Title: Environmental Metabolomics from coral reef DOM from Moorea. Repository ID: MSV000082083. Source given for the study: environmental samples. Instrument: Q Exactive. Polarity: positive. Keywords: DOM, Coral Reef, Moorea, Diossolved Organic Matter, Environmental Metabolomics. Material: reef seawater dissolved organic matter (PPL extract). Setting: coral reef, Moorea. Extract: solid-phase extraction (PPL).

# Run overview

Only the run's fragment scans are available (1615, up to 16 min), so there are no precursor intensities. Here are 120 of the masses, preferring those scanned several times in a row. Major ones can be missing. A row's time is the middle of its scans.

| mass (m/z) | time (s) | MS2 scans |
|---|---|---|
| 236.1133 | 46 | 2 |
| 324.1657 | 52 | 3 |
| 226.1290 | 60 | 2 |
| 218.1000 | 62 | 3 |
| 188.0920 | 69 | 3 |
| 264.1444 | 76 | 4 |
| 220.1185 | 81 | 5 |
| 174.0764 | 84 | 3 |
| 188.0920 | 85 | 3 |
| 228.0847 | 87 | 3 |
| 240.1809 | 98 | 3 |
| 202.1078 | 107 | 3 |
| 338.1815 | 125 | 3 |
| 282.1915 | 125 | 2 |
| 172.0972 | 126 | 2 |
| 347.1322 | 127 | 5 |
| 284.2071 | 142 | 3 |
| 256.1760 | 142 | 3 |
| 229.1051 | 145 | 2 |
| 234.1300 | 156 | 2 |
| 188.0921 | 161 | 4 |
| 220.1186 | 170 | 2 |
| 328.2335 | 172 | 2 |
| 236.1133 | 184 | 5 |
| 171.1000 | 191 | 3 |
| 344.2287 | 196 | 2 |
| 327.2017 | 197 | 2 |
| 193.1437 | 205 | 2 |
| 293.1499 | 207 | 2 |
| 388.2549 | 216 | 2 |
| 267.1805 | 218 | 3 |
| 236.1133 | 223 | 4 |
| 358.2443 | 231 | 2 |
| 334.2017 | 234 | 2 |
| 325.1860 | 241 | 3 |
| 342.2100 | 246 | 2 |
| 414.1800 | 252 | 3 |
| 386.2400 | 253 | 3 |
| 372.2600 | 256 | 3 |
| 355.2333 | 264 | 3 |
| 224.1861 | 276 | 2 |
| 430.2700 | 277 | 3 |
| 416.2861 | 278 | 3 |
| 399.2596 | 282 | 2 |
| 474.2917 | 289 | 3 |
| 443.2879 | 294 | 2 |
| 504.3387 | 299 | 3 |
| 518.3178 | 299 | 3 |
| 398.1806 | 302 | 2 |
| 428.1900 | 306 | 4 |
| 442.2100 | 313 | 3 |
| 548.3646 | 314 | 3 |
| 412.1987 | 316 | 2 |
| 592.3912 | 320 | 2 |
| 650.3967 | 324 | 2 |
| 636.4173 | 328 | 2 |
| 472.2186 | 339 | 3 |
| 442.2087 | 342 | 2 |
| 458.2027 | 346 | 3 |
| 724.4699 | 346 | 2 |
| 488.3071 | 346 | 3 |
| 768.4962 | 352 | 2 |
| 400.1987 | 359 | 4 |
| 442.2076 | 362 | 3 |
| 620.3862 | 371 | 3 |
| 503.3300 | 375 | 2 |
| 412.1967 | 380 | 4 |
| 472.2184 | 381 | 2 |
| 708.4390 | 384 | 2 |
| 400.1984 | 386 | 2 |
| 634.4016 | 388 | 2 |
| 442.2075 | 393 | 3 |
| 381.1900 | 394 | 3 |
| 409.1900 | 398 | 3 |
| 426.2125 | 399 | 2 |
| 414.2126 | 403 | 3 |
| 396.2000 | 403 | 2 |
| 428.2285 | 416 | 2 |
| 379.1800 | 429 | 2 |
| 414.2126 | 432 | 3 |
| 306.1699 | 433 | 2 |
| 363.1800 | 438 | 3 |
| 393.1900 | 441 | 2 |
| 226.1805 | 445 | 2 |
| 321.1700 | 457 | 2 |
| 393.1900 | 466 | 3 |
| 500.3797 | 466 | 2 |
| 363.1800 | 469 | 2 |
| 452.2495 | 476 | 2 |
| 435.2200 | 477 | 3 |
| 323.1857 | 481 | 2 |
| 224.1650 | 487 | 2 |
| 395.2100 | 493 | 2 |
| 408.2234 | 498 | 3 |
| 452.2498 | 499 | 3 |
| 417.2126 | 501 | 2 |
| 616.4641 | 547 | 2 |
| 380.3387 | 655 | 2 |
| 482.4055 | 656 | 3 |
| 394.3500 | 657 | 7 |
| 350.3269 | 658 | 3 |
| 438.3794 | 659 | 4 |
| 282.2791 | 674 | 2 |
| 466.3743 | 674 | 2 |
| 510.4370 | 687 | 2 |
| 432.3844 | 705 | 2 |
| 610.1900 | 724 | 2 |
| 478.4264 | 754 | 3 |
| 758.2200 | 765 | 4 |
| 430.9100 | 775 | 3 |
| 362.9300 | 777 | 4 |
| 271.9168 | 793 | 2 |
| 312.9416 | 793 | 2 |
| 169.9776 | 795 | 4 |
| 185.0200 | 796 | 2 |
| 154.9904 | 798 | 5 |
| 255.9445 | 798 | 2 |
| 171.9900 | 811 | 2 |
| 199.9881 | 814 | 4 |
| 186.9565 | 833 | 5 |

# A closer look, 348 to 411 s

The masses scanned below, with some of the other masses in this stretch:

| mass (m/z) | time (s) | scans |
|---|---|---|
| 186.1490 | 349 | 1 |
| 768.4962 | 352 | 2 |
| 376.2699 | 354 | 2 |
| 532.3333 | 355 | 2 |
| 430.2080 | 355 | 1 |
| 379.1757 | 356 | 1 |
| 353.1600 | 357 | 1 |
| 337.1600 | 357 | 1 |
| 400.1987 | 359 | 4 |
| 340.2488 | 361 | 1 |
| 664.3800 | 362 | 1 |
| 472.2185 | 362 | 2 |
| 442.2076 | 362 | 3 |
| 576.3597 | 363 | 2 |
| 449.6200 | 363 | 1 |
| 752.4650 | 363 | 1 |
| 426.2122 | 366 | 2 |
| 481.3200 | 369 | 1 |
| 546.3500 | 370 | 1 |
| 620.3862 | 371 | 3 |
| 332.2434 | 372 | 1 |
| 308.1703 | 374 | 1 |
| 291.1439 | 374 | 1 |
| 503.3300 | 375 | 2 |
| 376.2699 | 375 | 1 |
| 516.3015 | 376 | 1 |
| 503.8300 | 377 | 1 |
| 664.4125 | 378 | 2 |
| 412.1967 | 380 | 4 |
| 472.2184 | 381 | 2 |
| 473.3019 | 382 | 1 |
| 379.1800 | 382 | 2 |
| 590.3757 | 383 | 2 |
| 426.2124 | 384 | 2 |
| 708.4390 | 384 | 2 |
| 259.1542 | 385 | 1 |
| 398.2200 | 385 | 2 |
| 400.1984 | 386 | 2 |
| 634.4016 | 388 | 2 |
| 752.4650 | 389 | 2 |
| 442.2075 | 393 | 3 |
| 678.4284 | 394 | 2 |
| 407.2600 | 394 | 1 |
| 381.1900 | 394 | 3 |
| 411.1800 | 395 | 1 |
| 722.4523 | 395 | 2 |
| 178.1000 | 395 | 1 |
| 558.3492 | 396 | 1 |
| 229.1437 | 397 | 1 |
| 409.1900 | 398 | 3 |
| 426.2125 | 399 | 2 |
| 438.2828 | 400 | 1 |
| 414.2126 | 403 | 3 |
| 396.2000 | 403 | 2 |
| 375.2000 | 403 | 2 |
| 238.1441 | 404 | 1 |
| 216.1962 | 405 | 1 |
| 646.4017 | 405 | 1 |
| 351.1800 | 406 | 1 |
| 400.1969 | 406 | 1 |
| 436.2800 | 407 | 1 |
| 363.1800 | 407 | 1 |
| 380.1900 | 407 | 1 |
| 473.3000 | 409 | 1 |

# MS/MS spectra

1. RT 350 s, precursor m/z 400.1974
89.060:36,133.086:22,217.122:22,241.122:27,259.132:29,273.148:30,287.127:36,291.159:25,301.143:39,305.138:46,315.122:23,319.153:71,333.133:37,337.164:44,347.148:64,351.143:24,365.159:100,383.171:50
C19H30NO8+; most likely C19H26O8 as [M+NH4]+. No structure assigned.
Peak assignments:
  89.060 = C4H9O2+
  133.086 = C6H13O3+
  217.122 = C14H17O2+ loss of C5H13NO6
  241.122 = C16H17O2+
  259.132 = C16H19O3+
  273.148 = C17H21O3+
  287.127 = C17H19O4+
  291.159 = C17H23O4+ loss of C2H7NO4
  315.122 = C18H19O5+
  319.153 = C18H23O5+
  333.133 = C18H21O6+
  337.164 = C18H25O6+ loss of CH5NO2
  347.148 = C19H23O6+ loss of 2 H2O + NH3
  351.143 = C18H23O7+
  365.159 = C19H25O7+ loss of H2O + NH3
  383.171 = C19H27O8+ loss of NH3

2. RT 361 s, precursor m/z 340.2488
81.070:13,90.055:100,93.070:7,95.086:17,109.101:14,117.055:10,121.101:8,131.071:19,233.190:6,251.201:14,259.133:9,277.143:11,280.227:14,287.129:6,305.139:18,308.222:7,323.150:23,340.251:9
A weak lead: FA 16:2;O amide of alanine, C19H33NO4, [M+H]+.
Peak assignments:
  81.070 = C6H9+
  90.055 = C3H8NO2+
  93.070 = C7H9+
  95.086 = C7H11+
  109.101 = C8H13+
  117.055 = C5H9O3+
  121.101 = C9H13+
  131.071 = C6H11O3+
  233.190 = C16H25O+ loss of C3H9NO3
  251.201 = C16H27O2+ loss of C3H7NO2
  280.227 = C17H30NO2+ loss of C2H4O2
  308.222 = C18H30NO3+ loss of CH4O
  340.251 = C19H34NO4+ precursor

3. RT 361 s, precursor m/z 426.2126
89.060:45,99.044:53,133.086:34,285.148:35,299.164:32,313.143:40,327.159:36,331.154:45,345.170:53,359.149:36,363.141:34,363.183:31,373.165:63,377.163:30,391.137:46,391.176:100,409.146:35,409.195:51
C21H32NO8+; most likely C21H28O8 as [M+NH4]+. No structure assigned.
Peak assignments:
  89.060 = C4H9O2+
  99.044 = C5H7O2+
  133.086 = C6H13O3+
  285.148 = C18H21O3+
  299.164 = C19H23O3+
  313.143 = C19H21O4+
  327.159 = C20H23O4+
  331.154 = C19H23O5+
  345.170 = C20H25O5+
  359.149 = C20H23O6+
  373.165 = C21H25O6+ loss of 2 H2O + NH3
  391.176 = C21H27O7+ loss of H2O + NH3

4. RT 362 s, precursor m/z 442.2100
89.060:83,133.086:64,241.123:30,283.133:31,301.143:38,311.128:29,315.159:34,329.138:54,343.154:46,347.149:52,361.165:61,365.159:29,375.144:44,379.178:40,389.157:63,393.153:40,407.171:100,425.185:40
C21H32NO9+; most likely C21H28O9 as [M+NH4]+. No structure assigned.
Peak assignments:
  89.060 = C4H9O2+
  133.086 = C6H13O3+
  241.123 = C16H17O2+
  283.133 = C18H19O3+
  301.143 = C18H21O4+
  311.128 = C19H19O4+
  315.159 = C19H23O4+
  329.138 = C19H21O5+
  343.154 = C20H23O5+
  347.149 = C19H23O6+
  361.165 = C20H25O6+
  365.159 = C19H25O7+ loss of C2H7NO2
  375.144 = C20H23O7+
  407.171 = C21H27O8+ loss of H2O + NH3

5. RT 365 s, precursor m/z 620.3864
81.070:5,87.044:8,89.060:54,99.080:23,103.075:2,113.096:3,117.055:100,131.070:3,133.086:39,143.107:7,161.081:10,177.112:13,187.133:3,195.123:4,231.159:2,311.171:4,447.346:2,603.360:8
C27H58NO14+; most likely C27H54O14 as [M+NH4]+. No structure assigned.
Peak assignments:
  81.070 = C6H9+
  87.044 = C4H7O2+
  89.060 = C4H9O2+
  99.080 = C6H11O+
  117.055 = C5H9O3+
  133.086 = C6H13O3+
  143.107 = C8H15O2+
  161.081 = C7H13O4+
  177.112 = C8H17O4+
  603.360 = C27H55O14+ loss of NH3

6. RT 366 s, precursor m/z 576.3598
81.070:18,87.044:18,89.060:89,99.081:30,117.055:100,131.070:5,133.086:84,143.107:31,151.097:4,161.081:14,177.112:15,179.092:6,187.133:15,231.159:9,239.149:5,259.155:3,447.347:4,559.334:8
C25H54NO13+; most likely C25H50O13 as [M+NH4]+. No structure assigned.
Peak assignments:
  81.070 = C6H9+
  87.044 = C4H7O2+
  89.060 = C4H9O2+
  99.081 = C6H11O+
  117.055 = C5H9O3+
  131.070 = C6H11O3+
  133.086 = C6H13O3+
  143.107 = C8H15O2+
  161.081 = C7H13O4+
  177.112 = C8H17O4+
  179.092 = C7H15O5+
  187.133 = C10H19O3+
  231.159 = C12H23O4+
  239.149 = C10H23O6+
  559.334 = C25H51O13+ loss of NH3

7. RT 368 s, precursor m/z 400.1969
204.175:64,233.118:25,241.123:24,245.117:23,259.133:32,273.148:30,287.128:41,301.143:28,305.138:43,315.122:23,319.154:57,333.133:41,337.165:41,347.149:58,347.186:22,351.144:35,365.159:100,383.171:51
The ion is C19H30NO8+.
Peak assignments:
  204.175 = C14H22N+ loss of C5H8O8
  233.118 = C14H17O3+ loss of C5H13NO5
  241.123 = C16H17O2+
  259.133 = C16H19O3+
  273.148 = C17H21O3+
  287.128 = C17H19O4+
  301.143 = C18H21O4+
  305.138 = C17H21O5+
  315.122 = C18H19O5+
  319.154 = C18H23O5+
  333.133 = C18H21O6+
  337.165 = C18H25O6+ loss of CH5NO2
  347.149 = C19H23O6+ loss of 2 H2O + NH3
  351.144 = C18H23O7+
  365.159 = C19H25O7+ loss of H2O + NH3
  383.171 = C19H27O8+ loss of NH3

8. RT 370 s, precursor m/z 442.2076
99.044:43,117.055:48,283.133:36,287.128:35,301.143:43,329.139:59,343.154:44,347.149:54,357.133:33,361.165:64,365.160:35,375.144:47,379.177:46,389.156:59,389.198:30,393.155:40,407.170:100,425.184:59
C21H32NO9+; most likely C21H28O9 as [M+NH4]+. No structure assigned.
Peak assignments:
  99.044 = C5H7O2+
  117.055 = C5H9O3+
  283.133 = C18H19O3+
  301.143 = C18H21O4+
  329.139 = C19H21O5+
  343.154 = C20H23O5+
  347.149 = C19H23O6+
  357.133 = C20H21O6+
  361.165 = C20H25O6+
  365.160 = C19H25O7+ loss of C2H7NO2
  375.144 = C20H23O7+
  379.177 = C20H27O7+ loss of CH5NO2
  393.155 = C20H25O8+
  407.170 = C21H27O8+ loss of H2O + NH3

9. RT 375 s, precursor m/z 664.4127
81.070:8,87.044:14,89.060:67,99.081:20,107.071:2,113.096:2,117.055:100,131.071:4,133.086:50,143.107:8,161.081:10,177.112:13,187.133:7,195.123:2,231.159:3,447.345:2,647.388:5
C29H62NO15+; most likely C29H58O15 as [M+NH4]+. No structure assigned.
Peak assignments:
  81.070 = C6H9+
  87.044 = C4H7O2+
  89.060 = C4H9O2+
  99.081 = C6H11O+
  117.055 = C5H9O3+
  131.071 = C6H11O3+
  133.086 = C6H13O3+
  143.107 = C8H15O2+
  161.081 = C7H13O4+
  177.112 = C8H17O4+
  187.133 = C10H19O3+
  647.388 = C29H59O15+ loss of NH3

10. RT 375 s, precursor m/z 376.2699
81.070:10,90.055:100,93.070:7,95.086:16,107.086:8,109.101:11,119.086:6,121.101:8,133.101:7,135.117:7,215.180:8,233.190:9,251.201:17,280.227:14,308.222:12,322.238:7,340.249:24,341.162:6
C19H38NO6+; most likely C19H37NO6 as [M+H]+. No structure assigned. Class: Carboxylic acids and derivatives.
Peak assignments:
  81.070 = C6H9+
  90.055 = C3H8NO2+
  93.070 = C7H9+
  95.086 = C7H11+
  107.086 = C8H11+
  109.101 = C8H13+
  119.086 = C9H11+
  121.101 = C9H13+
  133.101 = C10H13+
  135.117 = C10H15+
  215.180 = C16H23+
  233.190 = C16H25O+
  251.201 = C16H27O2+
  280.227 = C17H30NO2+
  308.222 = C18H30NO3+
  322.238 = C19H32NO3+ loss of 3 H2O
  340.249 = C19H34NO4+ loss of 2 H2O

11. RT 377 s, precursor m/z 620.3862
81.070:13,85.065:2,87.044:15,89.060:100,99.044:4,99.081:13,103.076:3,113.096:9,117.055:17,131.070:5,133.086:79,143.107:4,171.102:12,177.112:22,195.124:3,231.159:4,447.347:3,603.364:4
C27H58NO14+; most likely C27H54O14 as [M+NH4]+. No structure assigned.
Peak assignments:
  81.070 = C6H9+
  87.044 = C4H7O2+
  89.060 = C4H9O2+
  99.044 = C5H7O2+
  99.081 = C6H11O+
  113.096 = C7H13O+
  117.055 = C5H9O3+
  131.070 = C6H11O3+
  133.086 = C6H13O3+
  171.102 = C9H15O3+
  177.112 = C8H17O4+
  231.159 = C12H23O4+

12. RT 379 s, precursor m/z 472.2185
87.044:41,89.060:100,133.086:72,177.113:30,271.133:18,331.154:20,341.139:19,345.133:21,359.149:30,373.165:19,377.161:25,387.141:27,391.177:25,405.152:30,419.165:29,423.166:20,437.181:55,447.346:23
C22H34NO10+; most likely C22H30O10 as [M+NH4]+. No structure assigned.
Peak assignments:
  87.044 = C4H7O2+
  89.060 = C4H9O2+
  133.086 = C6H13O3+
  177.113 = C8H17O4+
  331.154 = C19H23O5+
  341.139 = C20H21O5+
  345.133 = C19H21O6+
  359.149 = C20H23O6+
  373.165 = C21H25O6+
  377.161 = C20H25O7+
  391.177 = C21H27O7+
  423.166 = C21H27O9+
  437.181 = C22H29O9+ loss of H2O + NH3

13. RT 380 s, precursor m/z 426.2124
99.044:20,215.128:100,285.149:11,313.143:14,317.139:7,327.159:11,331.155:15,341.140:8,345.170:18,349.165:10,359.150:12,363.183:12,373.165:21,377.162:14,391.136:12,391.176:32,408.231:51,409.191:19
C21H32NO8+; most likely C21H28O8 as [M+NH4]+. No structure assigned.
Peak assignments:
  99.044 = C5H7O2+
  215.128 = C11H19O4+
  285.149 = C18H21O3+
  313.143 = C19H21O4+
  317.139 = C18H21O5+
  327.159 = C20H23O4+
  331.155 = C19H23O5+
  341.140 = C20H21O5+
  345.170 = C20H25O5+
  349.165 = C19H25O6+ loss of C2H7NO2
  359.150 = C20H23O6+
  373.165 = C21H25O6+ loss of 2 H2O + NH3
  391.176 = C21H27O7+ loss of H2O + NH3

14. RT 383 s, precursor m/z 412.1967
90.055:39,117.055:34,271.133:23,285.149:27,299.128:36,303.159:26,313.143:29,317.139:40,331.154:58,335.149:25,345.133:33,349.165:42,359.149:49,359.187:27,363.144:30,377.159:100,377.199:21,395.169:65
The ion is C20H30NO8+.
Peak assignments:
  117.055 = C5H9O3+
  271.133 = C17H19O3+
  285.149 = C18H21O3+
  299.128 = C18H19O4+
  303.159 = C18H23O4+ loss of C2H7NO4
  313.143 = C19H21O4+
  317.139 = C18H21O5+
  331.154 = C19H23O5+
  335.149 = C18H23O6+ loss of C2H7NO2
  345.133 = C19H21O6+
  349.165 = C19H25O6+ loss of CH5NO2
  359.149 = C20H23O6+ loss of 2 H2O + NH3
  363.144 = C19H23O7+
  377.159 = C20H25O7+ loss of H2O + NH3

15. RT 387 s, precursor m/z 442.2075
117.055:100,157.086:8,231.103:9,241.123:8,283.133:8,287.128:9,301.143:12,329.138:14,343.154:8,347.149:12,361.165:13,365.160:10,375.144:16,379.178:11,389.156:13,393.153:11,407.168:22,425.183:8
C21H32NO9+; most likely C21H28O9 as [M+NH4]+. No structure assigned.
Peak assignments:
  117.055 = C5H9O3+
  157.086 = C8H13O3+
  231.103 = C14H15O3+
  241.123 = C16H17O2+
  283.133 = C18H19O3+
  301.143 = C18H21O4+
  329.138 = C19H21O5+
  343.154 = C20H23O5+
  347.149 = C19H23O6+
  361.165 = C20H25O6+
  365.160 = C19H25O7+ loss of C2H7NO2
  375.144 = C20H23O7+

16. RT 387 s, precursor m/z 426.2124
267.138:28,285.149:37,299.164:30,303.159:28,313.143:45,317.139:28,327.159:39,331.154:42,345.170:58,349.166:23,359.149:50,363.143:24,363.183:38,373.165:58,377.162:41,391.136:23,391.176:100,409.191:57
C21H32NO8+; most likely C21H28O8 as [M+NH4]+. No structure assigned.
Peak assignments:
  267.138 = C18H19O2+
  285.149 = C18H21O3+
  299.164 = C19H23O3+
  303.159 = C18H23O4+ loss of C3H9NO4
  313.143 = C19H21O4+
  317.139 = C18H21O5+
  327.159 = C20H23O4+
  331.154 = C19H23O5+
  345.170 = C20H25O5+
  359.149 = C20H23O6+
  373.165 = C21H25O6+ loss of 2 H2O + NH3
  391.176 = C21H27O7+ loss of H2O + NH3

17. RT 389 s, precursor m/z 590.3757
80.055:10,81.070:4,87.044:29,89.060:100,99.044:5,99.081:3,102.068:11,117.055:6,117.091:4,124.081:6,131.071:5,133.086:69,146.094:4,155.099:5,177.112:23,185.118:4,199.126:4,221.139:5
C26H56NO13+; most likely C26H52O13 as [M+NH4]+. No structure assigned.
Peak assignments:
  87.044 = C4H7O2+
  89.060 = C4H9O2+
  99.044 = C5H7O2+
  117.055 = C5H9O3+
  131.071 = C6H11O3+
  133.086 = C6H13O3+
  177.112 = C8H17O4+
  221.139 = C10H21O5+

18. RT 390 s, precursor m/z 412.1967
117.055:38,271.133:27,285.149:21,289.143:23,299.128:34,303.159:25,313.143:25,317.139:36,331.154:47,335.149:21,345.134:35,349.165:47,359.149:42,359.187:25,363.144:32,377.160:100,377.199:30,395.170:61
C20H30NO8+; most likely C20H26O8 as [M+NH4]+. No structure assigned.
Peak assignments:
  117.055 = C5H9O3+
  271.133 = C17H19O3+
  285.149 = C18H21O3+
  289.143 = C17H21O4+ loss of C3H9NO4
  299.128 = C18H19O4+
  303.159 = C18H23O4+ loss of C2H7NO4
  313.143 = C19H21O4+
  317.139 = C18H21O5+
  331.154 = C19H23O5+
  335.149 = C18H23O6+ loss of C2H7NO2
  345.134 = C19H21O6+
  349.165 = C19H25O6+ loss of CH5NO2
  359.149 = C20H23O6+ loss of 2 H2O + NH3
  363.144 = C19H23O7+
  377.160 = C20H25O7+ loss of H2O + NH3
  395.170 = C20H27O8+ loss of NH3

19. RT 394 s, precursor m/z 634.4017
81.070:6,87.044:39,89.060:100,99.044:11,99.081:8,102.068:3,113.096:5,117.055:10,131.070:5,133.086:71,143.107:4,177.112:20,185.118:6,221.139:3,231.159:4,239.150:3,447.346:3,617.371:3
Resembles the [M+NH4]+ spectrum of dodecaethylene glycol (OCCOCCOCCOCCOCCOCCOCCOCCOCCOCCOCCOCCO, m/z 564.3590); the precursor differs by +C4H6O. So [M+NH4]+ of C28H56O14. Treat the relationship as a lead only.
Peak assignments:
  87.044 = C4H7O2+
  89.060 = C4H9O2+
  131.070 = C6H11O3+
  133.086 = C6H13O3+
  143.107 = C8H15O2+
  177.112 = C8H17O4+
  221.139 = C10H21O5+

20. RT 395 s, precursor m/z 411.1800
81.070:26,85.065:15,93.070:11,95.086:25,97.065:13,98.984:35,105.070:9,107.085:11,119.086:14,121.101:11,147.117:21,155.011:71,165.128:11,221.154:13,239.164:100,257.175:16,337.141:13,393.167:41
Low-mass fragments fit 165.128 C11H17O+, 147.117 C11H15+, 121.101 C9H13+, 119.086 C9H11+, 107.085 C8H11+, 105.070 C8H9+, 97.065 C6H9O+, 95.086 C7H11+, 93.070 C7H9+, 85.065 C5H9O+, 81.070 C6H9+. No formula scored well. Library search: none.

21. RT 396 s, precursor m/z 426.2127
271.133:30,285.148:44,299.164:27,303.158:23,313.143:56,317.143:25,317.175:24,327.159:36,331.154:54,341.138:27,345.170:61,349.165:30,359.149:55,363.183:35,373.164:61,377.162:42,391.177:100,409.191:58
C21H32NO8+; most likely C21H28O8 as [M+NH4]+. No structure assigned.
Peak assignments:
  285.148 = C18H21O3+
  299.164 = C19H23O3+
  303.158 = C18H23O4+ loss of C3H9NO4
  313.143 = C19H21O4+
  317.175 = C19H25O4+ loss of C2H7NO4
  327.159 = C20H23O4+
  331.154 = C19H23O5+
  341.138 = C20H21O5+
  345.170 = C20H25O5+
  349.165 = C19H25O6+ loss of C2H7NO2
  359.149 = C20H23O6+
  373.164 = C21H25O6+ loss of 2 H2O + NH3
  391.177 = C21H27O7+ loss of H2O + NH3

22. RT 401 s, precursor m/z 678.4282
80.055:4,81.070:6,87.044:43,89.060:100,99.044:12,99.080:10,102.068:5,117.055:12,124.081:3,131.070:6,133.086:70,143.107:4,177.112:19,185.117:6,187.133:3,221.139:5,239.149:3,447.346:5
C30H64NO15+; most likely C30H60O15 as [M+NH4]+. No structure assigned.
Peak assignments:
  81.070 = C6H9+
  87.044 = C4H7O2+
  89.060 = C4H9O2+
  99.044 = C5H7O2+
  99.080 = C6H11O+
  117.055 = C5H9O3+
  131.070 = C6H11O3+
  133.086 = C6H13O3+
  143.107 = C8H15O2+
  177.112 = C8H17O4+
  185.117 = C10H17O3+
  221.139 = C10H21O5+

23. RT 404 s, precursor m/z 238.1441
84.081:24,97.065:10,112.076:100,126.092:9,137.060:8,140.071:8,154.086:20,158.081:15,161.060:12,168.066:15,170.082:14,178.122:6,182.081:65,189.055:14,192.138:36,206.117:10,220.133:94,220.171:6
The ion is C13H20NO3+.
Peak assignments:
  84.081 = C5H10N+ loss of C8H10O3
  97.065 = C6H9O+ loss of C7H11NO2
  112.076 = C6H10NO+ loss of C7H10O2
  126.092 = C7H12NO+ loss of C6H8O2
  137.060 = C8H9O2+ loss of C5H11NO
  140.071 = C7H10NO2+ loss of C6H10O
  154.086 = C8H12NO2+ loss of C5H8O
  158.081 = C7H12NO3+ loss of C6H8
  161.060 = C10H9O2+
  168.066 = C8H10NO3+ loss of C5H10
  170.082 = C8H12NO3+ loss of C5H8
  178.122 = C11H16NO+ loss of C2H4O2
  182.081 = C9H12NO3+ loss of C4H8
  192.138 = C12H18NO+ loss of CH2O2
  220.133 = C13H18NO2+ loss of H2O

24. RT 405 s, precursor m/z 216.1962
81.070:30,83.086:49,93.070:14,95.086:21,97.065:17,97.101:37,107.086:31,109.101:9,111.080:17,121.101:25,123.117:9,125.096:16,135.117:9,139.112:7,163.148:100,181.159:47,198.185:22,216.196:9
The ion is C12H26NO2+.
Peak assignments:
  81.070 = C6H9+
  83.086 = C6H11+ loss of C6H15NO2
  93.070 = C7H9+
  95.086 = C7H11+
  97.065 = C6H9O+
  97.101 = C7H13+ loss of C5H13NO2
  107.086 = C8H11+
  109.101 = C8H13+
  111.080 = C7H11O+
  121.101 = C9H13+
  123.117 = C9H15+
  135.117 = C10H15+
  139.112 = C9H15O+
  163.148 = C12H19+ loss of 2 H2O + NH3
  181.159 = C12H21O+ loss of H2O + NH3
  198.185 = C12H24NO+ loss of H2O
  216.196 = C12H26NO2+ precursor

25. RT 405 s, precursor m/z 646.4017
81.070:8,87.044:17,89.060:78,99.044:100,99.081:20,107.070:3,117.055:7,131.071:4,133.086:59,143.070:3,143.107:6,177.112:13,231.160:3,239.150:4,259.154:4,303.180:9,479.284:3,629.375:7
C29H60NO14+; most likely C29H56O14 as [M+NH4]+. No structure assigned. Class: Carboxylic acids and derivatives.
Ranked candidates for C29H56O14 [M+NH4]+:
  21% C#CCOCCOCCOCCOCCOCCOCCOCCOCCOCCOCCOCCOCCOCCO
  79% something else
Peak assignments:
  81.070 = C6H9+
  87.044 = C4H7O2+
  89.060 = C4H9O2+
  99.044 = C5H7O2+
  99.081 = C6H11O+
  117.055 = C5H9O3+
  133.086 = C6H13O3+
  143.107 = C8H15O2+
  177.112 = C8H17O4+
  303.180 = C15H27O6+
  629.375 = C29H57O14+ loss of NH3

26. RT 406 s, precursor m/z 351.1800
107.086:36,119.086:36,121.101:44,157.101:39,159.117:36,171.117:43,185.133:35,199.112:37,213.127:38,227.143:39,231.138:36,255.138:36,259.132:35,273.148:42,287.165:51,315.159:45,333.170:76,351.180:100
The ion is C19H27O6+.
Peak assignments:
  107.086 = C8H11+
  119.086 = C9H11+
  121.101 = C9H13+
  157.101 = C12H13+ loss of C7H14O6
  159.117 = C12H15+ loss of C7H12O6
  171.117 = C13H15+ loss of C6H12O6
  185.133 = C14H17+ loss of C5H10O6
  199.112 = C14H15O+ loss of C5H12O5
  213.127 = C15H17O+ loss of C4H10O5
  227.143 = C16H19O+ loss of C3H8O5
  231.138 = C15H19O2+ loss of C4H8O4
  255.138 = C17H19O2+
  273.148 = C17H21O3+ loss of C2H6O3
  287.165 = C18H23O3+ loss of CH2O2 + H2O
  315.159 = C19H23O4+ loss of 2 H2O
  333.170 = C19H25O5+ loss of H2O
  351.180 = C19H27O6+ precursor

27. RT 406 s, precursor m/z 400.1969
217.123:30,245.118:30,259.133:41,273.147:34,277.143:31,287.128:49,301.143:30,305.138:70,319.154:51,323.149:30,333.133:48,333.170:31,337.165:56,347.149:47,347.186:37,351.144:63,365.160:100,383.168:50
C19H30NO8+; most likely C19H26O8 as [M+NH4]+. No structure assigned.
Peak assignments:
  217.123 = C14H17O2+ loss of C5H13NO6
  259.133 = C16H19O3+
  277.143 = C16H21O4+ loss of C3H9NO4
  287.128 = C17H19O4+
  301.143 = C18H21O4+
  305.138 = C17H21O5+
  319.154 = C18H23O5+
  323.149 = C17H23O6+ loss of C2H7NO2
  333.133 = C18H21O6+
  337.165 = C18H25O6+ loss of CH5NO2
  347.149 = C19H23O6+ loss of 2 H2O + NH3
  351.144 = C18H23O7+
  365.160 = C19H25O7+ loss of H2O + NH3

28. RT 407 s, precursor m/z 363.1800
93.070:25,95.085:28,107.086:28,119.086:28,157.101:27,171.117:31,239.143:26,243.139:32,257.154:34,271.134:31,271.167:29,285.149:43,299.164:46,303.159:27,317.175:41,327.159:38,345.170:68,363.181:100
The ion is C20H27O6+.
Peak assignments:
  93.070 = C7H9+
  95.085 = C7H11+
  107.086 = C8H11+
  119.086 = C9H11+
  157.101 = C12H13+
  171.117 = C13H15+ loss of C7H12O6
  239.143 = C17H19O+ loss of C3H8O5
  243.139 = C16H19O2+ loss of C4H8O4
  257.154 = C17H21O2+ loss of C3H6O4
  271.134 = C17H19O3+ loss of C3H8O3
  285.149 = C18H21O3+ loss of C2H6O3
  299.164 = C19H23O3+ loss of CH2O2 + H2O
  303.159 = C18H23O4+ loss of C2H4O2
  317.175 = C19H25O4+ loss of CH2O2
  327.159 = C20H23O4+ loss of 2 H2O
  345.170 = C20H25O5+ loss of H2O
  363.181 = C20H27O6+ precursor

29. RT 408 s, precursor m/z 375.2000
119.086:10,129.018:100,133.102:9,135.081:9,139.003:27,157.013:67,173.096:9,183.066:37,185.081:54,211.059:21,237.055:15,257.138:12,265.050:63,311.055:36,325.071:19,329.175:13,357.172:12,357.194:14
C18H31O8+; most likely C18H30O8 as [M+H]+. No structure assigned. Class: Carboxylic acids and derivatives.
Peak assignments:
  119.086 = C9H11+
  129.018 = C5H5O4+
  133.102 = C10H13+
  135.081 = C9H11O+
  157.013 = C6H5O5+
  173.096 = C12H13O+
  183.066 = C9H11O4+ loss of C9H20O4
  185.081 = C9H13O4+ loss of C9H18O4
  257.138 = C13H21O5+ loss of C5H10O3

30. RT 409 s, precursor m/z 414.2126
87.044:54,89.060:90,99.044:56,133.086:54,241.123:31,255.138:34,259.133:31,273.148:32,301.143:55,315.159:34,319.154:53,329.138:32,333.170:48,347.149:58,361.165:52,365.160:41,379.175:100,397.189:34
C20H32NO8+; most likely C20H28O8 as [M+NH4]+. No structure assigned.
Peak assignments:
  87.044 = C4H7O2+
  89.060 = C4H9O2+
  99.044 = C5H7O2+
  133.086 = C6H13O3+
  255.138 = C17H19O2+
  273.148 = C17H21O3+
  301.143 = C18H21O4+
  315.159 = C19H23O4+
  319.154 = C18H23O5+
  329.138 = C19H21O5+
  333.170 = C19H25O5+
  347.149 = C19H23O6+
  361.165 = C20H25O6+ loss of 2 H2O + NH3
  365.160 = C19H25O7+
  379.175 = C20H27O7+ loss of H2O + NH3

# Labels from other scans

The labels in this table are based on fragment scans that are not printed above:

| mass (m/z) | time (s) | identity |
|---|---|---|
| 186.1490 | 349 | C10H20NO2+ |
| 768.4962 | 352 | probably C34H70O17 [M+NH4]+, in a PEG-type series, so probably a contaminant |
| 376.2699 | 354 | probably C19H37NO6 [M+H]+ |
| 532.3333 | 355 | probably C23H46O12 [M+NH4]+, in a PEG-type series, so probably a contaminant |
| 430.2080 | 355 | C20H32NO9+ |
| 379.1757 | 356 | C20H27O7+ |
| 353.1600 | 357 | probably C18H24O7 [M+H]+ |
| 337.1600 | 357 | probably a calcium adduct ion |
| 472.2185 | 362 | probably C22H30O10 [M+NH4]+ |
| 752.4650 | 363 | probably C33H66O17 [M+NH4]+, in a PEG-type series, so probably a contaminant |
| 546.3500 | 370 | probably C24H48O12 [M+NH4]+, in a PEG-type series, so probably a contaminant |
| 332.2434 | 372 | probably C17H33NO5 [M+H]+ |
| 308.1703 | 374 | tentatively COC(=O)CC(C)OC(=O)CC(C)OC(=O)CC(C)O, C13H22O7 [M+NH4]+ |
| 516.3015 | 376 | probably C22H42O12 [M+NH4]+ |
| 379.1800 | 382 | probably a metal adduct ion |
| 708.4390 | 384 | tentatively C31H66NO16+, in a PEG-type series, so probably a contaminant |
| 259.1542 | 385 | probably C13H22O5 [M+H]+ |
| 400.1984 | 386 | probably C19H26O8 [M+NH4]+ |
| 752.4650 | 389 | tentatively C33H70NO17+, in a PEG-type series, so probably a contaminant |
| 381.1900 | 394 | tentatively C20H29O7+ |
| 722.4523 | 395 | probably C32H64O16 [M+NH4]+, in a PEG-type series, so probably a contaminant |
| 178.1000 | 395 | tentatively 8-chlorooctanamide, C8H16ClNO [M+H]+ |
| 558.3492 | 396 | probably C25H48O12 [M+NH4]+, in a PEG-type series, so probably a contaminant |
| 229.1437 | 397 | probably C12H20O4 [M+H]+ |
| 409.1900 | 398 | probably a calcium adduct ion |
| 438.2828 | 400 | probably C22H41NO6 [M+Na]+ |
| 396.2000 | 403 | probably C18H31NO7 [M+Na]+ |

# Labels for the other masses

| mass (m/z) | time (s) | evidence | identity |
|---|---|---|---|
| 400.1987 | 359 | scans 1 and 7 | probably C19H26O8 [M+NH4]+ |
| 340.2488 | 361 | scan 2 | tentatively FA 16:2;O amide of alanine, C19H33NO4 [M+H]+ |
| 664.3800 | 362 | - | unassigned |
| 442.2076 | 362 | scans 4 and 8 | probably C21H28O9 [M+NH4]+ |
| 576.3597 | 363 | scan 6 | probably C25H50O13 [M+NH4]+, in a PEG-type series, so probably a contaminant |
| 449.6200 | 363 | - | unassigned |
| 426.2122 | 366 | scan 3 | probably C21H28O8 [M+NH4]+ |
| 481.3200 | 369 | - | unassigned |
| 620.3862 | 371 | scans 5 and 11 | probably C27H54O14 [M+NH4]+, in a PEG-type series, so probably a contaminant |
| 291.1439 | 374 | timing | probably [M+H]+ of the molecule that gives 308.1703 (tentatively COC(=O)CC(C)OC(=O)CC(C)OC(=O)CC(C)O) |
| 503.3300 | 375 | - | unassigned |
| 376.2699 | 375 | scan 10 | probably C19H37NO6 [M+H]+ |
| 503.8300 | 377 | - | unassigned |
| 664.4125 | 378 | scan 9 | probably C29H58O15 [M+NH4]+, in a PEG-type series, so probably a contaminant |
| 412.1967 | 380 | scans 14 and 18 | probably C20H26O8 [M+NH4]+ |
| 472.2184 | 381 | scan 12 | probably C22H30O10 [M+NH4]+ |
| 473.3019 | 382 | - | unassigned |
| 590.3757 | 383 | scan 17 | probably C26H52O13 [M+NH4]+, in a PEG-type series, so probably a contaminant |
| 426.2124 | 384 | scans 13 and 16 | probably C21H28O8 [M+NH4]+ |
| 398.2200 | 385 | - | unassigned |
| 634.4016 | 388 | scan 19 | probably C28H56O14 [M+NH4]+, in a PEG-type series, so probably a contaminant |
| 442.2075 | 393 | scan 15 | probably C21H28O9 [M+NH4]+ |
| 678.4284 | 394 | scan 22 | probably C30H60O15 [M+NH4]+, in a PEG-type series, so probably a contaminant |
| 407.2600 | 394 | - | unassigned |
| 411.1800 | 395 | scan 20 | unassigned |
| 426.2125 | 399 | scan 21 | probably C21H28O8 [M+NH4]+ |
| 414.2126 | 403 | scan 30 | probably C20H28O8 [M+NH4]+ |
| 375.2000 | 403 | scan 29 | probably C18H30O8 [M+H]+ |
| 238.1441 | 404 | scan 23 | C13H20NO3+ |
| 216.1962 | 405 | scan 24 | C12H26NO2+ |
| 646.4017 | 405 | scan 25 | probably C29H56O14 [M+NH4]+, in a PEG-type series, so probably a contaminant |
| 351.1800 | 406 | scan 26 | C19H27O6+ |
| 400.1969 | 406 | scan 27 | probably C19H26O8 [M+NH4]+ |
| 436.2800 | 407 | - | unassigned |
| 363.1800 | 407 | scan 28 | C20H27O6+ |
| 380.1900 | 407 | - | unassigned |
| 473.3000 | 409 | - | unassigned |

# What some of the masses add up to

- At 374 s, 2 masses probably come from one molecule, tentatively COC(=O)CC(C)OC(=O)CC(C)OC(=O)CC(C)O (C13H22O7): 308.1703 [M+NH4]+ and 291.1439 [M+H]+.